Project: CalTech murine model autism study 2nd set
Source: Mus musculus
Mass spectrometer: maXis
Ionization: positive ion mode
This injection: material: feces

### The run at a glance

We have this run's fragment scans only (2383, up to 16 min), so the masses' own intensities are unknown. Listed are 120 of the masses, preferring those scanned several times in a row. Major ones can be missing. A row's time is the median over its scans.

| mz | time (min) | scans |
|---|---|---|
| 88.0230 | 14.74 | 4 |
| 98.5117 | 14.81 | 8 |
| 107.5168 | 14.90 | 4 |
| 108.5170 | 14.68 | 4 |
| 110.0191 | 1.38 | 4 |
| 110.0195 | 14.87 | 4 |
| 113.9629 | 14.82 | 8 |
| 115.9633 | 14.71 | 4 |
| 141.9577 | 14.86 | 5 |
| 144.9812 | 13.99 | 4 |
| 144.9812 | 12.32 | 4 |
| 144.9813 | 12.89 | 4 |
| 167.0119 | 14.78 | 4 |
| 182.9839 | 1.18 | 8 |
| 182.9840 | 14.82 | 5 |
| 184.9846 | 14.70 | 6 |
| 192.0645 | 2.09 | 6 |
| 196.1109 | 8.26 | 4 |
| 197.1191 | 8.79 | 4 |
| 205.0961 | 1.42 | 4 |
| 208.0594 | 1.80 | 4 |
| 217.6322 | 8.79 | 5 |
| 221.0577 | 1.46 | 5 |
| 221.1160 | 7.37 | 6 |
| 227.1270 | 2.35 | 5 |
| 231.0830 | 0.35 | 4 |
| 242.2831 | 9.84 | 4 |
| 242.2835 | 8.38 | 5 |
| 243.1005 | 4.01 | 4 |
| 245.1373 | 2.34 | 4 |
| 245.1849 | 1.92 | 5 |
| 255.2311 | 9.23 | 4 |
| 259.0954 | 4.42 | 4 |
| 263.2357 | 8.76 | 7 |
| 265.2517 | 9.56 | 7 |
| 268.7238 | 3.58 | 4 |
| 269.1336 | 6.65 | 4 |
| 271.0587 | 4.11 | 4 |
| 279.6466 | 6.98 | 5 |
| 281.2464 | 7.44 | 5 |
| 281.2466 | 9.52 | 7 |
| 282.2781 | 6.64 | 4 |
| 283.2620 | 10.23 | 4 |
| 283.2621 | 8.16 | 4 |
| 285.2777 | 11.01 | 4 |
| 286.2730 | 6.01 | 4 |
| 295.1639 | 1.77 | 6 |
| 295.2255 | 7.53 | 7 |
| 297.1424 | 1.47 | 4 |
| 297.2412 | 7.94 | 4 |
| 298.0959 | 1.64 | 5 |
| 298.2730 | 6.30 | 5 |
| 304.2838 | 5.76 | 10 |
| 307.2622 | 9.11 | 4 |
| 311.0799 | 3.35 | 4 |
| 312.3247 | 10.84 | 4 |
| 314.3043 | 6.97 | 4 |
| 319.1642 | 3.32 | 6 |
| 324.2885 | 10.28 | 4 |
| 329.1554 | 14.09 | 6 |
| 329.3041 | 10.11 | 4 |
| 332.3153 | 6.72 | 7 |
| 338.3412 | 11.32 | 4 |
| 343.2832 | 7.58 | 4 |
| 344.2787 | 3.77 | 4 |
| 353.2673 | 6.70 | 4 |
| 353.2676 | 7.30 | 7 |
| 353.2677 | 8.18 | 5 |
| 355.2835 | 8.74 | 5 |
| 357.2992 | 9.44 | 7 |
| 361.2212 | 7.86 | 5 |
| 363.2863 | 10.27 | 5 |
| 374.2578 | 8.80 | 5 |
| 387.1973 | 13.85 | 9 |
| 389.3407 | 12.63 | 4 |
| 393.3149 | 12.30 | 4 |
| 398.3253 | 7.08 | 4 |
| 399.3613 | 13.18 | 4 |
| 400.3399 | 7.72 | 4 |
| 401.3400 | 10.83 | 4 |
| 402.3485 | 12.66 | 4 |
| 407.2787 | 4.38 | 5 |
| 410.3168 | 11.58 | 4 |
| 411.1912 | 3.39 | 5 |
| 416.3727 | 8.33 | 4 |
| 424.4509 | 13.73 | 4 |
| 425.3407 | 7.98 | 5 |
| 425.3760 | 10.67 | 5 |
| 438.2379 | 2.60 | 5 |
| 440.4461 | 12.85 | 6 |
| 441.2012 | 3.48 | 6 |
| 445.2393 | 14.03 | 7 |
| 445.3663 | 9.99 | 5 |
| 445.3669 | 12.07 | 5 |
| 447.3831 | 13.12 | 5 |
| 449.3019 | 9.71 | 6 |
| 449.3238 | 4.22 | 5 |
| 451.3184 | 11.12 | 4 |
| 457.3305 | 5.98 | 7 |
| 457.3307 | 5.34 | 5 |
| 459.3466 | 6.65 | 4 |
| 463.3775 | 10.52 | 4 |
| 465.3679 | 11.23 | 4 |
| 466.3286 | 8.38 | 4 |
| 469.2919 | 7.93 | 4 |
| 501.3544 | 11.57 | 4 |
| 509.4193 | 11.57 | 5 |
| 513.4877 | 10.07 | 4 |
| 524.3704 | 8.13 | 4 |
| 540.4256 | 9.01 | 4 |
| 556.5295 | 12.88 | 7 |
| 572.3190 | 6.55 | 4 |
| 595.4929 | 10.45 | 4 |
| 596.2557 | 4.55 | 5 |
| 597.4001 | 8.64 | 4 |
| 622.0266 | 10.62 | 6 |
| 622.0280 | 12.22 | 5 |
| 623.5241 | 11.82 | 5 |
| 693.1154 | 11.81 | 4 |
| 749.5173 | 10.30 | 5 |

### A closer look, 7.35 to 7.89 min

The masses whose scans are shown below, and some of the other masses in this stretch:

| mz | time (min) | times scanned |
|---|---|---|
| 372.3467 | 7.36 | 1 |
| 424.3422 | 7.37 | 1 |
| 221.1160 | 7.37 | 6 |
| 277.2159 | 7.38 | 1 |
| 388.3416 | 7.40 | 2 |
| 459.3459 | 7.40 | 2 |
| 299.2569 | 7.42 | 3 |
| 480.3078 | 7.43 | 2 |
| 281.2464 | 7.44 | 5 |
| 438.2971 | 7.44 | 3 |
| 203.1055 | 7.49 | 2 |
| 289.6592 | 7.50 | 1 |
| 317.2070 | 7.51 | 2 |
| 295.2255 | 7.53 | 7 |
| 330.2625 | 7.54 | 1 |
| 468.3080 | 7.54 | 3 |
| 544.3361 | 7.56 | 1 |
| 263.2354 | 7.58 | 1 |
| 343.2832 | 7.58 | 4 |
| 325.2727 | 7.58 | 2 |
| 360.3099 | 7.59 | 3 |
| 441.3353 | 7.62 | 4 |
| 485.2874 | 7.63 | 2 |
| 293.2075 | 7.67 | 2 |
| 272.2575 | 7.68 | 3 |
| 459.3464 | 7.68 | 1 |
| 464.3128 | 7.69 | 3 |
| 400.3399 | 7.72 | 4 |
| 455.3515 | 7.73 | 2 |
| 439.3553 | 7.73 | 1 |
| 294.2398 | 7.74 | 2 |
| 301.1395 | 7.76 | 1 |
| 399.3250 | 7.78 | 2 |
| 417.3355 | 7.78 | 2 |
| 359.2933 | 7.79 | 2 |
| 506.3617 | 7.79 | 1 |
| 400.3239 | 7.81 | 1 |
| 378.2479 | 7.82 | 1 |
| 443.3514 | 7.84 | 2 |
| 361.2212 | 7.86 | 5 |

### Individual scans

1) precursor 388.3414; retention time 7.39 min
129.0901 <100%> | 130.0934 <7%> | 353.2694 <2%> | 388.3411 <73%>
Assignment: Tentative formulas, best first: C22H46NO4+, score 0.42. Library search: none.

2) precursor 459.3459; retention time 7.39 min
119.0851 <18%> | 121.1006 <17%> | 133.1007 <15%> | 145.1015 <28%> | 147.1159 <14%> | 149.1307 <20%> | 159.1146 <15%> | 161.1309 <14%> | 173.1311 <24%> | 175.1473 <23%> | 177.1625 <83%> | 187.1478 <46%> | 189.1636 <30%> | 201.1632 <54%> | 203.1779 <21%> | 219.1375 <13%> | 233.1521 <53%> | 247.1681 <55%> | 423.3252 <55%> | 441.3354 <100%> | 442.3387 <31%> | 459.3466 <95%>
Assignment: Ion C29H47O4+, likely [M+H]+ of C29H46O4; structure open. Class: Prenol lipids.
Assigned peaks: 459.3466: C29H47O4+ precursor | 441.3354: C29H45O3+ (H2O lost) | 423.3252: C29H43O2+ (2 H2O lost) | 247.1681: C16H23O2+ | 233.1521: C15H21O2+ | 219.1375: C14H19O2+ | 203.1779: C15H23+ | 201.1632: C15H21+ | 189.1636: C14H21+ | 187.1478: C14H19+ | 177.1625: C13H21+ | 175.1473: C13H19+ | 173.1311: C13H17+ | 161.1309: C12H17+ | 149.1307: C11H17+ | 147.1159: C11H15+ | 145.1015: C11H13+ | 133.1007: C10H13+ | 121.1006: C9H13+ | 119.0851: C9H11+

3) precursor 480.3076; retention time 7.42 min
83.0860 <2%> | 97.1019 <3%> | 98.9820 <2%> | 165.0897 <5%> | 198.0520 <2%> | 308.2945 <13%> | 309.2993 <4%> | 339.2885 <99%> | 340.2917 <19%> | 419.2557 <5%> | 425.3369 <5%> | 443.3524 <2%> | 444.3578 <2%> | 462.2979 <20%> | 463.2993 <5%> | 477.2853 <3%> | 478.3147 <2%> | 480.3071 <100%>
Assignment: Lipid: LPE 18:1 (C23H46NO7P, [M+H]+). The chain is known only by its carbons and double bonds.
Assigned peaks: 480.3071: C23H47NO7P+ precursor | 462.2979: C23H45NO6P+ (H2O lost) | 419.2557: C21H40O6P+ (C2H7NO lost) | 339.2885: C21H39O3+ (C2H8NO4P lost) | 308.2945: C20H38NO+ (C3H9O6P lost) | 165.0897: C10H13O2+

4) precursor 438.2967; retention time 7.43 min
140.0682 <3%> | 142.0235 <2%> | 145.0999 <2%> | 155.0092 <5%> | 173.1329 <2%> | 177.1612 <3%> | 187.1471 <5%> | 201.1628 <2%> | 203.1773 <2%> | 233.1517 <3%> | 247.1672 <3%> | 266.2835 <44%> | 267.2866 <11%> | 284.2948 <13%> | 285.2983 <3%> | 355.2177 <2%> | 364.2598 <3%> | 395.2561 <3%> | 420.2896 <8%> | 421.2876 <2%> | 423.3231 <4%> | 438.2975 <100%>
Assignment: Likely the lipid LPE O-16:1 (C21H44NO6P, [M+H]+).
Assigned peaks: 438.2975: C21H45NO6P+ precursor | 395.2561: C19H40O6P+ (C2H5N lost) | 364.2598: C18H39NO4P+ (C3H6O2 lost) | 284.2948: C18H38NO+ (C3H7O5P lost) | 266.2835: C18H36N+ (C3H9O6P lost) | 233.1517: C15H21O2+ | 201.1628: C15H21+ | 187.1471: C14H19+ | 155.0092: C3H8O5P+

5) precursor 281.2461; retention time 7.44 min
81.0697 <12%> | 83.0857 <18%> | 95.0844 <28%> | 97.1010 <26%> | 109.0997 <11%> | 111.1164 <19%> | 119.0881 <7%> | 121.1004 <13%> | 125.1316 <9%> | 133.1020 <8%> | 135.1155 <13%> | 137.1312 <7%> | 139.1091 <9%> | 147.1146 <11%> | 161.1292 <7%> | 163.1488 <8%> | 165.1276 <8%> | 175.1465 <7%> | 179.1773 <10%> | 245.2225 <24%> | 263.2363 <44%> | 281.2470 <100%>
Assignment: Composition C18H33O2+; not identified further. Class: Fatty Acyls.
Assigned peaks: 281.2470: C18H33O2+ precursor | 263.2363: C18H31O+ (H2O lost) | 165.1276: C11H17O+ (C7H16O lost) | 137.1312: C10H17+ (C8H16O2 lost) | 135.1155: C10H15+ (C8H18O2 lost) | 125.1316: C9H17+ (C9H16O2 lost) | 121.1004: C9H13+ (C9H20O2 lost) | 111.1164: C8H15+ (C10H18O2 lost) | 109.0997: C8H13+ (C10H20O2 lost) | 97.1010: C7H13+ (C11H20O2 lost) | 95.0844: C7H11+ (C11H22O2 lost) | 83.0857: C6H11+ (C12H22O2 lost) | 81.0697: C6H9+

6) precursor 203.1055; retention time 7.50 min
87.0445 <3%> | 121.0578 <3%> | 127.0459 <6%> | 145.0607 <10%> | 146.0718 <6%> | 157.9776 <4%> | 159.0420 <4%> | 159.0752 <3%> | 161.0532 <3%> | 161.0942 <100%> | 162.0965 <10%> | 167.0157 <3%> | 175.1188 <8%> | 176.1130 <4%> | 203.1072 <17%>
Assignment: Composition C13H15O2+; not identified further. A better scan would help confirm this. Some main peaks are unassigned, so the spectrum may be mixed.

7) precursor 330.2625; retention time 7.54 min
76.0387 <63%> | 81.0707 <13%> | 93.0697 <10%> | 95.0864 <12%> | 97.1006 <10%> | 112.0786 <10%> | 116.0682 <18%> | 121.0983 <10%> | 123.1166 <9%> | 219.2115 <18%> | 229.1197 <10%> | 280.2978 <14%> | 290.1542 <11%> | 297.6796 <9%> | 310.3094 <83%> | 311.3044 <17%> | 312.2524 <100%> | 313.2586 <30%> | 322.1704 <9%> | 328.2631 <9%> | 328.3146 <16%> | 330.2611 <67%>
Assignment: Tentatively 3-hydroxyhexadecanoyl glycine, CCCCCCCCCCCCCC(O)CC(=O)NCC(=O)O or a related isomer (C18H35NO4, [M+H]+).

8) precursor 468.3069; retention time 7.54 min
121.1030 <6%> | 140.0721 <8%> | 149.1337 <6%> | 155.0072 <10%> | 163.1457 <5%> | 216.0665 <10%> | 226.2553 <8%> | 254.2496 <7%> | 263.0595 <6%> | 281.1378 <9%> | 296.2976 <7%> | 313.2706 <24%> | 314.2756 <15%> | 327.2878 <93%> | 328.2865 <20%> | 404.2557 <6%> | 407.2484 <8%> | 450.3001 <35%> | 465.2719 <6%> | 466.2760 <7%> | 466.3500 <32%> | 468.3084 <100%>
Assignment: Lipid: LPE 17:0 (C22H46NO7P, [M+H]+).
Assigned peaks: 468.3084: C22H47NO7P+ precursor | 404.2557: C20H39NO5P+ | 327.2878: C20H39O3+ (C2H8NO4P lost) | 313.2706: C19H37O3+ (C3H10NO4P lost)

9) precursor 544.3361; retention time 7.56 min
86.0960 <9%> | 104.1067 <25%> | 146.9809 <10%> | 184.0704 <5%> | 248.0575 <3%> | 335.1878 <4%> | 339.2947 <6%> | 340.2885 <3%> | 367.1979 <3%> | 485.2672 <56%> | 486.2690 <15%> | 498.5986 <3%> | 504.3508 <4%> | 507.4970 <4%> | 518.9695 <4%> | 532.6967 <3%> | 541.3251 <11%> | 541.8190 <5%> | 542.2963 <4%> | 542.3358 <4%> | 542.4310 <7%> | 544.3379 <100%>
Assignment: Composition C26H52NNaO7P+; not identified further.

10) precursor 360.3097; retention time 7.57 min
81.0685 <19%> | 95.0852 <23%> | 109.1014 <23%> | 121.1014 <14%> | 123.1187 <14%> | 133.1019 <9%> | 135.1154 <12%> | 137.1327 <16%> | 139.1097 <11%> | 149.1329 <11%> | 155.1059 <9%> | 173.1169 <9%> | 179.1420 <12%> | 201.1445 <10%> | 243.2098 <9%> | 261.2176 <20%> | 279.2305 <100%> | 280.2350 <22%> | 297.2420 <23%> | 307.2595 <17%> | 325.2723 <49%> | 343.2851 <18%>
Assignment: Ion C20H42NO4+, likely [M+NH4]+ of C20H38O4; structure open. Class: Fatty Acyls.
Assigned peaks: 325.2723: C20H37O3+ (H2O + NH3 lost) | 297.2420: C18H33O3+ | 279.2305: C18H31O2+ | 243.2098: C18H27+ | 179.1420: C12H19O+ | 173.1169: C9H17O3+ (C11H25NO lost) | 155.1059: C9H15O2+ | 137.1327: C10H17+ | 135.1154: C10H15+ | 121.1014: C9H13+ | 109.1014: C8H13+ | 95.0852: C7H11+ | 81.0685: C6H9+

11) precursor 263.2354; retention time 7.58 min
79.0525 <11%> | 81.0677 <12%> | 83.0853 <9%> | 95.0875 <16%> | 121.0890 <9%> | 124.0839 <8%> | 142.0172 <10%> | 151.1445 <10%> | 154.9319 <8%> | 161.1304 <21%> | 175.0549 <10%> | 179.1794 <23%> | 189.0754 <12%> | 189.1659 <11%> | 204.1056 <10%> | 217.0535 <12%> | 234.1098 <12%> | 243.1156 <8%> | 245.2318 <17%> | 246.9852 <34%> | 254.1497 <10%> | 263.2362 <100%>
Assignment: Tentative composition C18H31O+. A better scan would help confirm this. Some main peaks are unassigned, so the spectrum may be mixed.

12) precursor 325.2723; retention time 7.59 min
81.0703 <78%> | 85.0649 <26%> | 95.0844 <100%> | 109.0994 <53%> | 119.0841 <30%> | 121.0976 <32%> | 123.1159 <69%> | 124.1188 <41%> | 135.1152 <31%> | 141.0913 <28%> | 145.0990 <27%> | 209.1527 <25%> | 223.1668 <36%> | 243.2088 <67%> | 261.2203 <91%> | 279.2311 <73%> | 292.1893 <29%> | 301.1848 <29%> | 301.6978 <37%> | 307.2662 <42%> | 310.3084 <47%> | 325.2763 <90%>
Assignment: Elutes with scan 10, and together they fit one molecule, C20H38O4, as [M+NH4]+ there and [M+H-H2O]+ here. Without that clue: Mass differences fit C2H6O to 279.2311. Tentative formulas, best first: C20H37O3+, score 0.55. Assuming C20H37O3+: assigned ions: 279.2311 C18H31O2+, 261.2203 C18H29O+, 243.2088 C18H27+, 223.1668 C14H23O2+, 209.1527 C13H21O2+, 141.0913 C8H13O2+, 135.1152 C10H15+, 123.1159 C9H15+, 119.0841 C9H11+, 95.0844 C7H11+, 85.0649 C5H9O+, 81.0703 C6H9+. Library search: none.

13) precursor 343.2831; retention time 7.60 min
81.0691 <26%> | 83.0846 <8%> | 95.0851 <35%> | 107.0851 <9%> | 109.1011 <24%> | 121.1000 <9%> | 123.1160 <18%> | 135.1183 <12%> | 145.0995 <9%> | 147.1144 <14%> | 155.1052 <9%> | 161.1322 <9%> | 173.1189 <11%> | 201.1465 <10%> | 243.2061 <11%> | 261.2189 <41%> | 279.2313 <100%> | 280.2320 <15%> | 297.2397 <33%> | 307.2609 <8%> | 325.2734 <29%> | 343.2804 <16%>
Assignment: Comes out with scan 10, and together they fit one molecule, C20H38O4, as [M+NH4]+ there and [M+H]+ here. So this ion is probably C20H39O4+.
Assigned peaks: 343.2804: C20H39O4+ precursor | 325.2734: C20H37O3+ (H2O lost) | 307.2609: C20H35O2+ (2 H2O lost) | 297.2397: C18H33O3+ (C2H6O lost) | 279.2313: C18H31O2+ | 261.2189: C18H29O+ | 201.1465: C11H21O3+ (C9H18O lost) | 161.1322: C12H17+ | 155.1052: C9H15O2+ (C11H24O2 lost) | 145.0995: C11H13+ | 123.1160: C9H15+ | 121.1000: C9H13+ | 109.1011: C8H13+ | 107.0851: C8H11+ | 95.0851: C7H11+ | 83.0846: C6H11+ | 81.0691: C6H9+

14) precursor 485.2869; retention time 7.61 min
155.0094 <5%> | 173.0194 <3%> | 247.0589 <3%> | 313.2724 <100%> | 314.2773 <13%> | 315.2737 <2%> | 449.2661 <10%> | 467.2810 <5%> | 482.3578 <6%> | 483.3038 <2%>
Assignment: Lipid LPG 16:0 (C22H45O9P, [M+H]+), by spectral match. Class: lysophosphatidylglycerol.
Assigned peaks: 449.2661: C22H42O7P+ (2 H2O lost) | 313.2724: C19H37O3+ (C3H9O6P lost) | 173.0194: C3H10O6P+ | 155.0094: C3H8O5P+

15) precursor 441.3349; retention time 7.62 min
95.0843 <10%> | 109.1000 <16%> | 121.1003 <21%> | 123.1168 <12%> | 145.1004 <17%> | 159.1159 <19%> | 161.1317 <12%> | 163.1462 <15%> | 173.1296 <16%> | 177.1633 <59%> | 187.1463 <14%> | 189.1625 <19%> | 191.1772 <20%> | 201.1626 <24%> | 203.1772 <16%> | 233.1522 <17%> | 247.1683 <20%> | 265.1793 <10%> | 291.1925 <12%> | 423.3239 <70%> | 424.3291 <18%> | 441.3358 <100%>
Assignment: Composition C29H45O3+; not identified further.
Assigned peaks: 441.3358: C29H45O3+ precursor | 423.3239: C29H43O2+ (H2O lost) | 291.1925: C18H27O3+ (C11H18 lost) | 265.1793: C16H25O3+ (C13H20 lost) | 247.1683: C16H23O2+ (C13H22O lost) | 233.1522: C15H21O2+ | 203.1772: C15H23+ | 201.1626: C15H21+ | 189.1625: C14H21+ | 187.1463: C14H19+ | 177.1633: C13H21+ | 161.1317: C12H17+ | 159.1159: C12H15+ | 145.1004: C11H13+ | 123.1168: C9H15+ | 121.1003: C9H13+ | 109.1000: C8H13+ | 95.0843: C7H11+

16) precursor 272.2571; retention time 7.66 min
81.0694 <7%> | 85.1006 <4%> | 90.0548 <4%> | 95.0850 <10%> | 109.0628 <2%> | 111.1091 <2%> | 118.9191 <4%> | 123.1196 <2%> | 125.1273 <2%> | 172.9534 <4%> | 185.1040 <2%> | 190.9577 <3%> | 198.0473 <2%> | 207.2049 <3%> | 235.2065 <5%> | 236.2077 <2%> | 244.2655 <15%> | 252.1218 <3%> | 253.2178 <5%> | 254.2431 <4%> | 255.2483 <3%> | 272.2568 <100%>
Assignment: Tentative composition C16H34NO2+.

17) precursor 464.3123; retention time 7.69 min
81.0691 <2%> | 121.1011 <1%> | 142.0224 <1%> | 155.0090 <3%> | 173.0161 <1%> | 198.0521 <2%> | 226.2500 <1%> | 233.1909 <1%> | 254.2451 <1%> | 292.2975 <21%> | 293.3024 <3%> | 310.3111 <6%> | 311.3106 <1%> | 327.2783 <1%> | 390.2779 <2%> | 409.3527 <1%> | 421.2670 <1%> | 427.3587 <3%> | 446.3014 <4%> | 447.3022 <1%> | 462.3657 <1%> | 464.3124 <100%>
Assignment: Ion C23H47NO6P+, likely [M+H]+ of C23H46NO6P; structure open. Class: Glycerophospholipids.
Assigned peaks: 464.3124: C23H47NO6P+ precursor | 446.3014: C23H45NO5P+ (H2O lost) | 421.2670: C21H42O6P+ (C2H5N lost) | 292.2975: C20H38N+ (C3H9O6P lost) | 198.0521: C5H13NO5P+ | 155.0090: C3H8O5P+ | 81.0691: C6H9+
Structure candidates for C23H46NO6P [M+H]+, most likely first: CCCCCC=CCC=CCCCCCCCCNCCOP(=O)(O)OCC(O)CO (in silico): 0.14 | something else: 0.86

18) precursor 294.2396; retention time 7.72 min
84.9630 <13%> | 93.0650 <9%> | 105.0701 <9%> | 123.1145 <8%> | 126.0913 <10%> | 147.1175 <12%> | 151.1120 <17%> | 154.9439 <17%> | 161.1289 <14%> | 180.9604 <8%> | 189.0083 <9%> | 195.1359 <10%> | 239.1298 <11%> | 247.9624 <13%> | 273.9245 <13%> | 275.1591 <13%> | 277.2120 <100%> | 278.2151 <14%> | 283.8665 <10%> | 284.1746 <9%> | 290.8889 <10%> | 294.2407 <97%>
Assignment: Composition C16H33NNaO2+; not identified further. Another ion of the same compound would help confirm this.
Assigned peaks: 294.2407: C16H33NNaO2+ precursor | 277.2120: C16H30NaO2+ (NH3 lost) | 195.1359: C10H20NaO2+ (C6H13N lost) | 151.1120: C10H15O+ | 126.0913: C7H12NO+ | 105.0701: C8H9+

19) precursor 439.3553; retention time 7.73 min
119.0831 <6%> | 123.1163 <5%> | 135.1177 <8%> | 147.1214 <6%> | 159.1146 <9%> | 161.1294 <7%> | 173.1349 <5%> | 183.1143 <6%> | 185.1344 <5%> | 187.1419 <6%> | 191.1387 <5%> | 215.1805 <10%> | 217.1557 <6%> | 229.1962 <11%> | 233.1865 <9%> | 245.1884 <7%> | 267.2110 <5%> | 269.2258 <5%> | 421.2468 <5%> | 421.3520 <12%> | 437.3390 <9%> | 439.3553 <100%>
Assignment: Composition C30H47O2+; not identified further. A better scan would help confirm this.

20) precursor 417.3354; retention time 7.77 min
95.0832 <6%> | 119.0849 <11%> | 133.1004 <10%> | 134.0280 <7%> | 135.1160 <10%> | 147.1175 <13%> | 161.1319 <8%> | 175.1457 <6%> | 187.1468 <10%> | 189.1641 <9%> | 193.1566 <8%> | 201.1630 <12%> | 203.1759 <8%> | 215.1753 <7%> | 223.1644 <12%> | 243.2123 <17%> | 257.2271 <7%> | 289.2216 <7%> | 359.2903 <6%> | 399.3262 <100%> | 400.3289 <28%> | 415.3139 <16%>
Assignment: Composition C27H45O3+; not identified further. Class: Steroids and steroid derivatives.
Assigned peaks: 399.3262: C27H43O2+ (H2O lost) | 359.2903: C24H39O2+ (C3H6O lost) | 201.1630: C15H21+ | 193.1566: C13H21O+ | 187.1468: C14H19+ | 161.1319: C12H17+ | 135.1160: C10H15+ | 133.1004: C10H13+ | 119.0849: C9H11+

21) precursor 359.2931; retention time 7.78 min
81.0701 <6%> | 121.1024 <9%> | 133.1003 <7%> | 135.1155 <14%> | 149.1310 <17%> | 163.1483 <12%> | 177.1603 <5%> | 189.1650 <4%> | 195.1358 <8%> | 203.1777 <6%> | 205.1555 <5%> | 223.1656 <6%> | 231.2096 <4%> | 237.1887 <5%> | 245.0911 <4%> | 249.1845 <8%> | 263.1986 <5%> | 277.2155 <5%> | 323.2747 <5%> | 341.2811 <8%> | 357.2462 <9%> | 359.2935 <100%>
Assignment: Composition C24H39O2+; not identified further. Class: Steroids and steroid derivatives. Possibly formed in the source.
Assigned peaks: 359.2935: C24H39O2+ precursor | 341.2811: C24H37O+ (H2O lost) | 277.2155: C18H29O2+ (C6H10 lost) | 263.1986: C17H27O2+ (C7H12 lost) | 249.1845: C16H25O2+ (C8H14 lost) | 231.2096: C17H27+ (C7H12O2 lost) | 203.1777: C15H23+ (C9H16O2 lost) | 195.1358: C12H19O2+ (C12H20 lost) | 163.1483: C12H19+ (C12H20O2 lost) | 149.1310: C11H17+ | 135.1155: C10H15+ | 133.1003: C10H13+ | 81.0701: C6H9+

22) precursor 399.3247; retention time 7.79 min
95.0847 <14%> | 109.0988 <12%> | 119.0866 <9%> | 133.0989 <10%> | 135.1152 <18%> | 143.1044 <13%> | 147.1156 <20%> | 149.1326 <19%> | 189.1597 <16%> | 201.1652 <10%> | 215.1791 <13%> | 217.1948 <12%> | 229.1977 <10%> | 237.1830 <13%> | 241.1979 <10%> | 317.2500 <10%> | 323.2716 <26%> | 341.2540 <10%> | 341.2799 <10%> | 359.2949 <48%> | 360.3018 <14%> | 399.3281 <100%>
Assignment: Tentative formulas, best first: C27H43O2+, score 0.75. Assuming C27H43O2+: fragments: 359.2949 C24H39O2+, 323.2716 C24H35+, 237.1830 C15H25O2+, 217.1948 C16H25+, 215.1791 C16H23+, 149.1326 C11H17+, 147.1156 C11H15+, 135.1152 C10H15+, 95.0847 C7H11+. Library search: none.

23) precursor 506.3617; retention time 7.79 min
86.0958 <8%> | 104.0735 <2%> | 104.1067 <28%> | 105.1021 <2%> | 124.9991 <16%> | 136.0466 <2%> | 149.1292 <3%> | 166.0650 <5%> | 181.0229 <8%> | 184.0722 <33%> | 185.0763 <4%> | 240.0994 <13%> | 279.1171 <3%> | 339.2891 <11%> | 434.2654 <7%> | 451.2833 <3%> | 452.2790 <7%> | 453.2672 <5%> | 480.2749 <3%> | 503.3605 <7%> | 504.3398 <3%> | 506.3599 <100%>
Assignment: Composition C26H53NO6P+; not identified further. Class: Glycerophospholipids.
Assigned peaks: 506.3599: C26H53NO6P+ precursor | 434.2654: C21H41NO6P+ (C5H12 lost) | 339.2891: C21H39O3+ (C5H14NO3P lost) | 184.0722: C5H15NO4P+ | 166.0650: C12H8N+ | 124.9991: C2H6O4P+ | 104.1067: C5H14NO+ | 86.0958: C5H12N+

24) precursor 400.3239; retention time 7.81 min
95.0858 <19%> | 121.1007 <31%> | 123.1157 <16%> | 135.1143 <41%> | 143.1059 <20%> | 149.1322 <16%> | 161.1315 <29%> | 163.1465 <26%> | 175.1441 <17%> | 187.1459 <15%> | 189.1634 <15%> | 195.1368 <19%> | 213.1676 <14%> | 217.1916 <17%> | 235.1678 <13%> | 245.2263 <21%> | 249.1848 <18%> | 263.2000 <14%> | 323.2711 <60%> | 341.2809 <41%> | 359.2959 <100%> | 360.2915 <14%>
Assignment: By mass alone: 161.1315 C12H17+, 149.1322 C11H17+, 123.1157 C9H15+, 121.1007 C9H13+, 95.0858 C7H11+. No confident formula. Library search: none.

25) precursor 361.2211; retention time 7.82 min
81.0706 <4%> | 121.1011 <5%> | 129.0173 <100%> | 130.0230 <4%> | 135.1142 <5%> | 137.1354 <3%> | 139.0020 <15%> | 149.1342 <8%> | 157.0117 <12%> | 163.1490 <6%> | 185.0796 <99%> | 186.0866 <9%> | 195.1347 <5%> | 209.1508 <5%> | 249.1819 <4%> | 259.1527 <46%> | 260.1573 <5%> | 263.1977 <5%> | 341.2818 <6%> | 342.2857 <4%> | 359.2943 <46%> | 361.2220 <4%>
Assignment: Composition C18H33O7+; not identified further. Class: Carboxylic acids and derivatives.
Assigned peaks: 361.2220: C18H33O7+ precursor | 263.1977: C17H27O2+ | 259.1527: C13H23O5+ (C5H10O2 lost) | 185.0796: C9H13O4+ (C9H20O3 lost) | 157.0117: C6H5O5+ | 129.0173: C5H5O4+ | 121.1011: C9H13+

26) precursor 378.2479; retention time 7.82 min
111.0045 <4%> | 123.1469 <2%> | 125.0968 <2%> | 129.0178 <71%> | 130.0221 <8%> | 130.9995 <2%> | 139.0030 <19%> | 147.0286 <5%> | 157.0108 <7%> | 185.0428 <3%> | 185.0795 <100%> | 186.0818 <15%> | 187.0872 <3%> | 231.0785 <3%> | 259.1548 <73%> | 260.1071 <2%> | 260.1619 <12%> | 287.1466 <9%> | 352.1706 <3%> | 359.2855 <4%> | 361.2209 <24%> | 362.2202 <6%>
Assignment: Composition C18H36NO7+; not identified further.
Assigned peaks: 361.2209: C18H33O7+ (NH3 lost) | 260.1619: C16H22NO2+ | 259.1548: C16H21NO2+• | 185.0795: C9H13O4+ | 147.0286: C5H7O5+ | 129.0178: C5H5O4+

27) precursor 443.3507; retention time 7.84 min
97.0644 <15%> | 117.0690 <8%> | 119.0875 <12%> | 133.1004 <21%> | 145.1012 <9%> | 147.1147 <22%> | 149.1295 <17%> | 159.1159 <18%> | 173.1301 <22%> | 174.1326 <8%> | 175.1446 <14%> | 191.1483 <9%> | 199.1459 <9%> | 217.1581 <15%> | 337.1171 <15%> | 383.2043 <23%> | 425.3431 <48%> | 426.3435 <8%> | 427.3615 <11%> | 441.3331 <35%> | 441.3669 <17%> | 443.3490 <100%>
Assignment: Composition C29H47O3+; not identified further.

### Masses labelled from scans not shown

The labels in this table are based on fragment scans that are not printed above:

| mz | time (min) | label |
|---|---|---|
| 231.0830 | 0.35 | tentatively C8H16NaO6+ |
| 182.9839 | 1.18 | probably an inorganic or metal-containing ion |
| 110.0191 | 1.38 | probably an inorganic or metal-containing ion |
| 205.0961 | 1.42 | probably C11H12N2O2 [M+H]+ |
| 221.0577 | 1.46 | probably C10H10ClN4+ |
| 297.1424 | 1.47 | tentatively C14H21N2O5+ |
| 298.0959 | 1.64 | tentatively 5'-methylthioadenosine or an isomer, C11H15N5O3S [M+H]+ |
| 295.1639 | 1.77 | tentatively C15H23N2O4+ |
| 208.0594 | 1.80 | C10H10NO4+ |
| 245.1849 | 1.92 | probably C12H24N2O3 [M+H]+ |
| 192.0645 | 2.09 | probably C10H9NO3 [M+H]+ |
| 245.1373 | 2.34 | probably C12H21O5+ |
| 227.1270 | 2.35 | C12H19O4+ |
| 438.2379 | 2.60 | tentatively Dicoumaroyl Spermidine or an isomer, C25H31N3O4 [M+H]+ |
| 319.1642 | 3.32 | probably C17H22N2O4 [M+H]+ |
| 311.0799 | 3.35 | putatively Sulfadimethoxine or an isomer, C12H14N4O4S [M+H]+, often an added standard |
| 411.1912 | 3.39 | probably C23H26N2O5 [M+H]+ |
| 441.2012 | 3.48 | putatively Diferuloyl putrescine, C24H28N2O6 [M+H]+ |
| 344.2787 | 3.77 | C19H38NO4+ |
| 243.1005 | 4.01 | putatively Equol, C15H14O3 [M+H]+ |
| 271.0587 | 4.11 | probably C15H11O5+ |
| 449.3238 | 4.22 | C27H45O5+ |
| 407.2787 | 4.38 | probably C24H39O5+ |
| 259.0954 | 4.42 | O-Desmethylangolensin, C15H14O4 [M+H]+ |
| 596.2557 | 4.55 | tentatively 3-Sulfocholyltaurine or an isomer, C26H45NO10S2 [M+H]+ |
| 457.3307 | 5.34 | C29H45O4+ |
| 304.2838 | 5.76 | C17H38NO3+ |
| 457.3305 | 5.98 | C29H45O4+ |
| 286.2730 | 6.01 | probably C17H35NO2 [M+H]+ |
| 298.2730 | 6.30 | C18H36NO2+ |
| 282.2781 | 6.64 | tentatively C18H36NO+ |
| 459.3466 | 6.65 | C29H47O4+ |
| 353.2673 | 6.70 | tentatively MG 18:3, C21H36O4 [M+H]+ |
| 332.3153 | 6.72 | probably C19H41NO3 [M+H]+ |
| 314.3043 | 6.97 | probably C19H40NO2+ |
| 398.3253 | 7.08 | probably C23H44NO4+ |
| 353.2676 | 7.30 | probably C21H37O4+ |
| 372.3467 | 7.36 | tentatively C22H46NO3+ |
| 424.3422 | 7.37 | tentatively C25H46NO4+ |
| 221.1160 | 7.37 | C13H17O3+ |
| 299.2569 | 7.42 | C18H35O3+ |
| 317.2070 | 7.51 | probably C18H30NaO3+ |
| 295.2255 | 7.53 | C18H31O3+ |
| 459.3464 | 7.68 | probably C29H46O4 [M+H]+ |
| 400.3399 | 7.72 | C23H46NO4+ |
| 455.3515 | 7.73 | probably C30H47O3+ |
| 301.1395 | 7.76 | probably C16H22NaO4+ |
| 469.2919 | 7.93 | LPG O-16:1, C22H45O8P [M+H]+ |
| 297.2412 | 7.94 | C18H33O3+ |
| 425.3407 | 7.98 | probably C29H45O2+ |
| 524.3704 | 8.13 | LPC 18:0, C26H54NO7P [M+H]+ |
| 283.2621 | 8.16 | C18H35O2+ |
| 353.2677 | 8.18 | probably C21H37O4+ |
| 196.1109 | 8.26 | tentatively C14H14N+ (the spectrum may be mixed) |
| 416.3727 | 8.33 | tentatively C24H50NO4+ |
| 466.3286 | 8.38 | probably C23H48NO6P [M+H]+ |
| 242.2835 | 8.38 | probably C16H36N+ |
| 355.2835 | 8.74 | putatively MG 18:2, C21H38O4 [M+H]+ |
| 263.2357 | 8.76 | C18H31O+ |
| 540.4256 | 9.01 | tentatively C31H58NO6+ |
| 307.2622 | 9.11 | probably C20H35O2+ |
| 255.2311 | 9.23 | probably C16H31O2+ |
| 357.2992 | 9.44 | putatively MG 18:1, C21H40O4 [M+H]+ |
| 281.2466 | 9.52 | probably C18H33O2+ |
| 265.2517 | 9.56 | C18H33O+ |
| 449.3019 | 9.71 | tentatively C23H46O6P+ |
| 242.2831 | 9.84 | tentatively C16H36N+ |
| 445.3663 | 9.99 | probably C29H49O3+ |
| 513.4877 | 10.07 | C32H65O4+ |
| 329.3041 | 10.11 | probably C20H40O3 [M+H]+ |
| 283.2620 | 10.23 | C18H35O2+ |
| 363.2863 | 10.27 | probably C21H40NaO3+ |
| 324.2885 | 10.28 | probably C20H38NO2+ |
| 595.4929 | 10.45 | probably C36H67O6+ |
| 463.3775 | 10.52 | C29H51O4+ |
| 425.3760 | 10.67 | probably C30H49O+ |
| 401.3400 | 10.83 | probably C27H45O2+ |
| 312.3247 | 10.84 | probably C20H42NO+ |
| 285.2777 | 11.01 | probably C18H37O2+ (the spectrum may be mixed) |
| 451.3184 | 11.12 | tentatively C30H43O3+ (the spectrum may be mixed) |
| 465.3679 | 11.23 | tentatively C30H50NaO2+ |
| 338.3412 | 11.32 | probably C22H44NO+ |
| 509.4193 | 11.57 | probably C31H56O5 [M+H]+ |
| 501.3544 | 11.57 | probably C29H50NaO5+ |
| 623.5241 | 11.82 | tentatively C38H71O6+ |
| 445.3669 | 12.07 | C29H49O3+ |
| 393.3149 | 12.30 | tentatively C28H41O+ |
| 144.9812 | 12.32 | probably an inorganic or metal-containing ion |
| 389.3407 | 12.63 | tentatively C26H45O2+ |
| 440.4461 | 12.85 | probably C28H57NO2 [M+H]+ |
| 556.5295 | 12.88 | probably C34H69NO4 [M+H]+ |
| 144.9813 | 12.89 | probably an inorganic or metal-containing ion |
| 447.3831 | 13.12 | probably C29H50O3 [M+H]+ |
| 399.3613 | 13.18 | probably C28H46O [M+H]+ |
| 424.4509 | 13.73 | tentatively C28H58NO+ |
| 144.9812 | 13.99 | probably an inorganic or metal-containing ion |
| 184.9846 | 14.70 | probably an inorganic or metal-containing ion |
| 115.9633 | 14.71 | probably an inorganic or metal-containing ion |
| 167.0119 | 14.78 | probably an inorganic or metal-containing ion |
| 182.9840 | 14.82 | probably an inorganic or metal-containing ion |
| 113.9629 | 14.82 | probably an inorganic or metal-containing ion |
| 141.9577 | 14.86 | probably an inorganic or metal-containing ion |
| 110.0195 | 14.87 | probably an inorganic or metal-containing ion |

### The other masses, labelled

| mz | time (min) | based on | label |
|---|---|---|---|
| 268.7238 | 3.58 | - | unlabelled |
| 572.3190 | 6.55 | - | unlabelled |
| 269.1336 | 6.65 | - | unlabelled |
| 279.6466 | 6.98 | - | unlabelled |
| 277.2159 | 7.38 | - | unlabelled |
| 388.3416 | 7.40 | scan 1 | unlabelled |
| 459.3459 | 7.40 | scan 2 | probably C29H46O4 [M+H]+ |
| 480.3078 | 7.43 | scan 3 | LPE 18:1, C23H46NO7P [M+H]+ |
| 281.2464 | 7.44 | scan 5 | C18H33O2+ |
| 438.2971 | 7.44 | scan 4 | likely LPE O-16:1, C21H44NO6P [M+H]+ |
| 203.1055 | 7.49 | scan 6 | probably C13H15O2+ (the spectrum may be mixed) |
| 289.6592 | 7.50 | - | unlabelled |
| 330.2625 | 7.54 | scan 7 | tentatively 3-hydroxyhexadecanoyl glycine or an isomer, C18H35NO4 [M+H]+ |
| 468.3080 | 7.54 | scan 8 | LPE 17:0, C22H46NO7P [M+H]+ |
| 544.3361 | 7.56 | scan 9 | probably C26H52NNaO7P+ |
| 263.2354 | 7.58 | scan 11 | tentatively C18H31O+ (the spectrum may be mixed) |
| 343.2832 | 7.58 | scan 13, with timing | probably [M+H]+ of the molecule that gives 360.3099 (C20H38O4) |
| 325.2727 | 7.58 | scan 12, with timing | probably [M+H-H2O]+ of the molecule that gives 360.3099 (C20H38O4) |
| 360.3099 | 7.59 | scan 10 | probably C20H38O4 [M+NH4]+ |
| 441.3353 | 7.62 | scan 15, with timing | probably [M+H-H2O]+ of the molecule that gives 459.3464 (C29H46O4) |
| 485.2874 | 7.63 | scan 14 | putatively LPG 16:0, C22H45O9P [M+H]+ |
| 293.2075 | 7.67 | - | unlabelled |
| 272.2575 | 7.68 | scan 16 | tentatively C16H34NO2+ |
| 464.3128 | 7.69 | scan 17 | probably C23H46NO6P [M+H]+ |
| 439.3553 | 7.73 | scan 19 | probably C30H47O2+ |
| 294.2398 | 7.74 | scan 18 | probably C16H33NNaO2+ |
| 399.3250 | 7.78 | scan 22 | unlabelled |
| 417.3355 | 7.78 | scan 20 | C27H45O3+ |
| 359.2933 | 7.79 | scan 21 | C24H39O2+ |
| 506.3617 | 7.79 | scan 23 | C26H53NO6P+ |
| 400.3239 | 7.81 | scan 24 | unlabelled |
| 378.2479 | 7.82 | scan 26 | C18H36NO7+ |
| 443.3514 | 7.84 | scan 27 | probably C29H47O3+ |
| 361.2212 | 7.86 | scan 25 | C18H33O7+ |
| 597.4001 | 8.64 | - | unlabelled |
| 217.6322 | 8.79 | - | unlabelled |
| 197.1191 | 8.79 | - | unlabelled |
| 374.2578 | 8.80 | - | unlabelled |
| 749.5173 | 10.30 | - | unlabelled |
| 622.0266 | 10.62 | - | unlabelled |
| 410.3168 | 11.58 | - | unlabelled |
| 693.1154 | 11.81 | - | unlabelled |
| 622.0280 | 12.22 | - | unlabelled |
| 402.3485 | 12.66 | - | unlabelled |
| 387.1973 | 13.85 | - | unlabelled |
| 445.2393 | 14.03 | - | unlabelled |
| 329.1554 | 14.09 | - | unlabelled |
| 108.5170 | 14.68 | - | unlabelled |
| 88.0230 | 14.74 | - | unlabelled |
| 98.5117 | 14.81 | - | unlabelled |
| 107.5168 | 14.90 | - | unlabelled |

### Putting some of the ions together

- At 7.59 min, 3 masses probably come from one molecule, C20H38O4: 360.3099 [M+NH4]+, 343.2832 [M+H]+ and 325.2727 [M+H-H2O]+.
- At 7.68 min, 2 masses probably come from one molecule, C29H46O4: 459.3464 [M+H]+ and 441.3353 [M+H-H2O]+.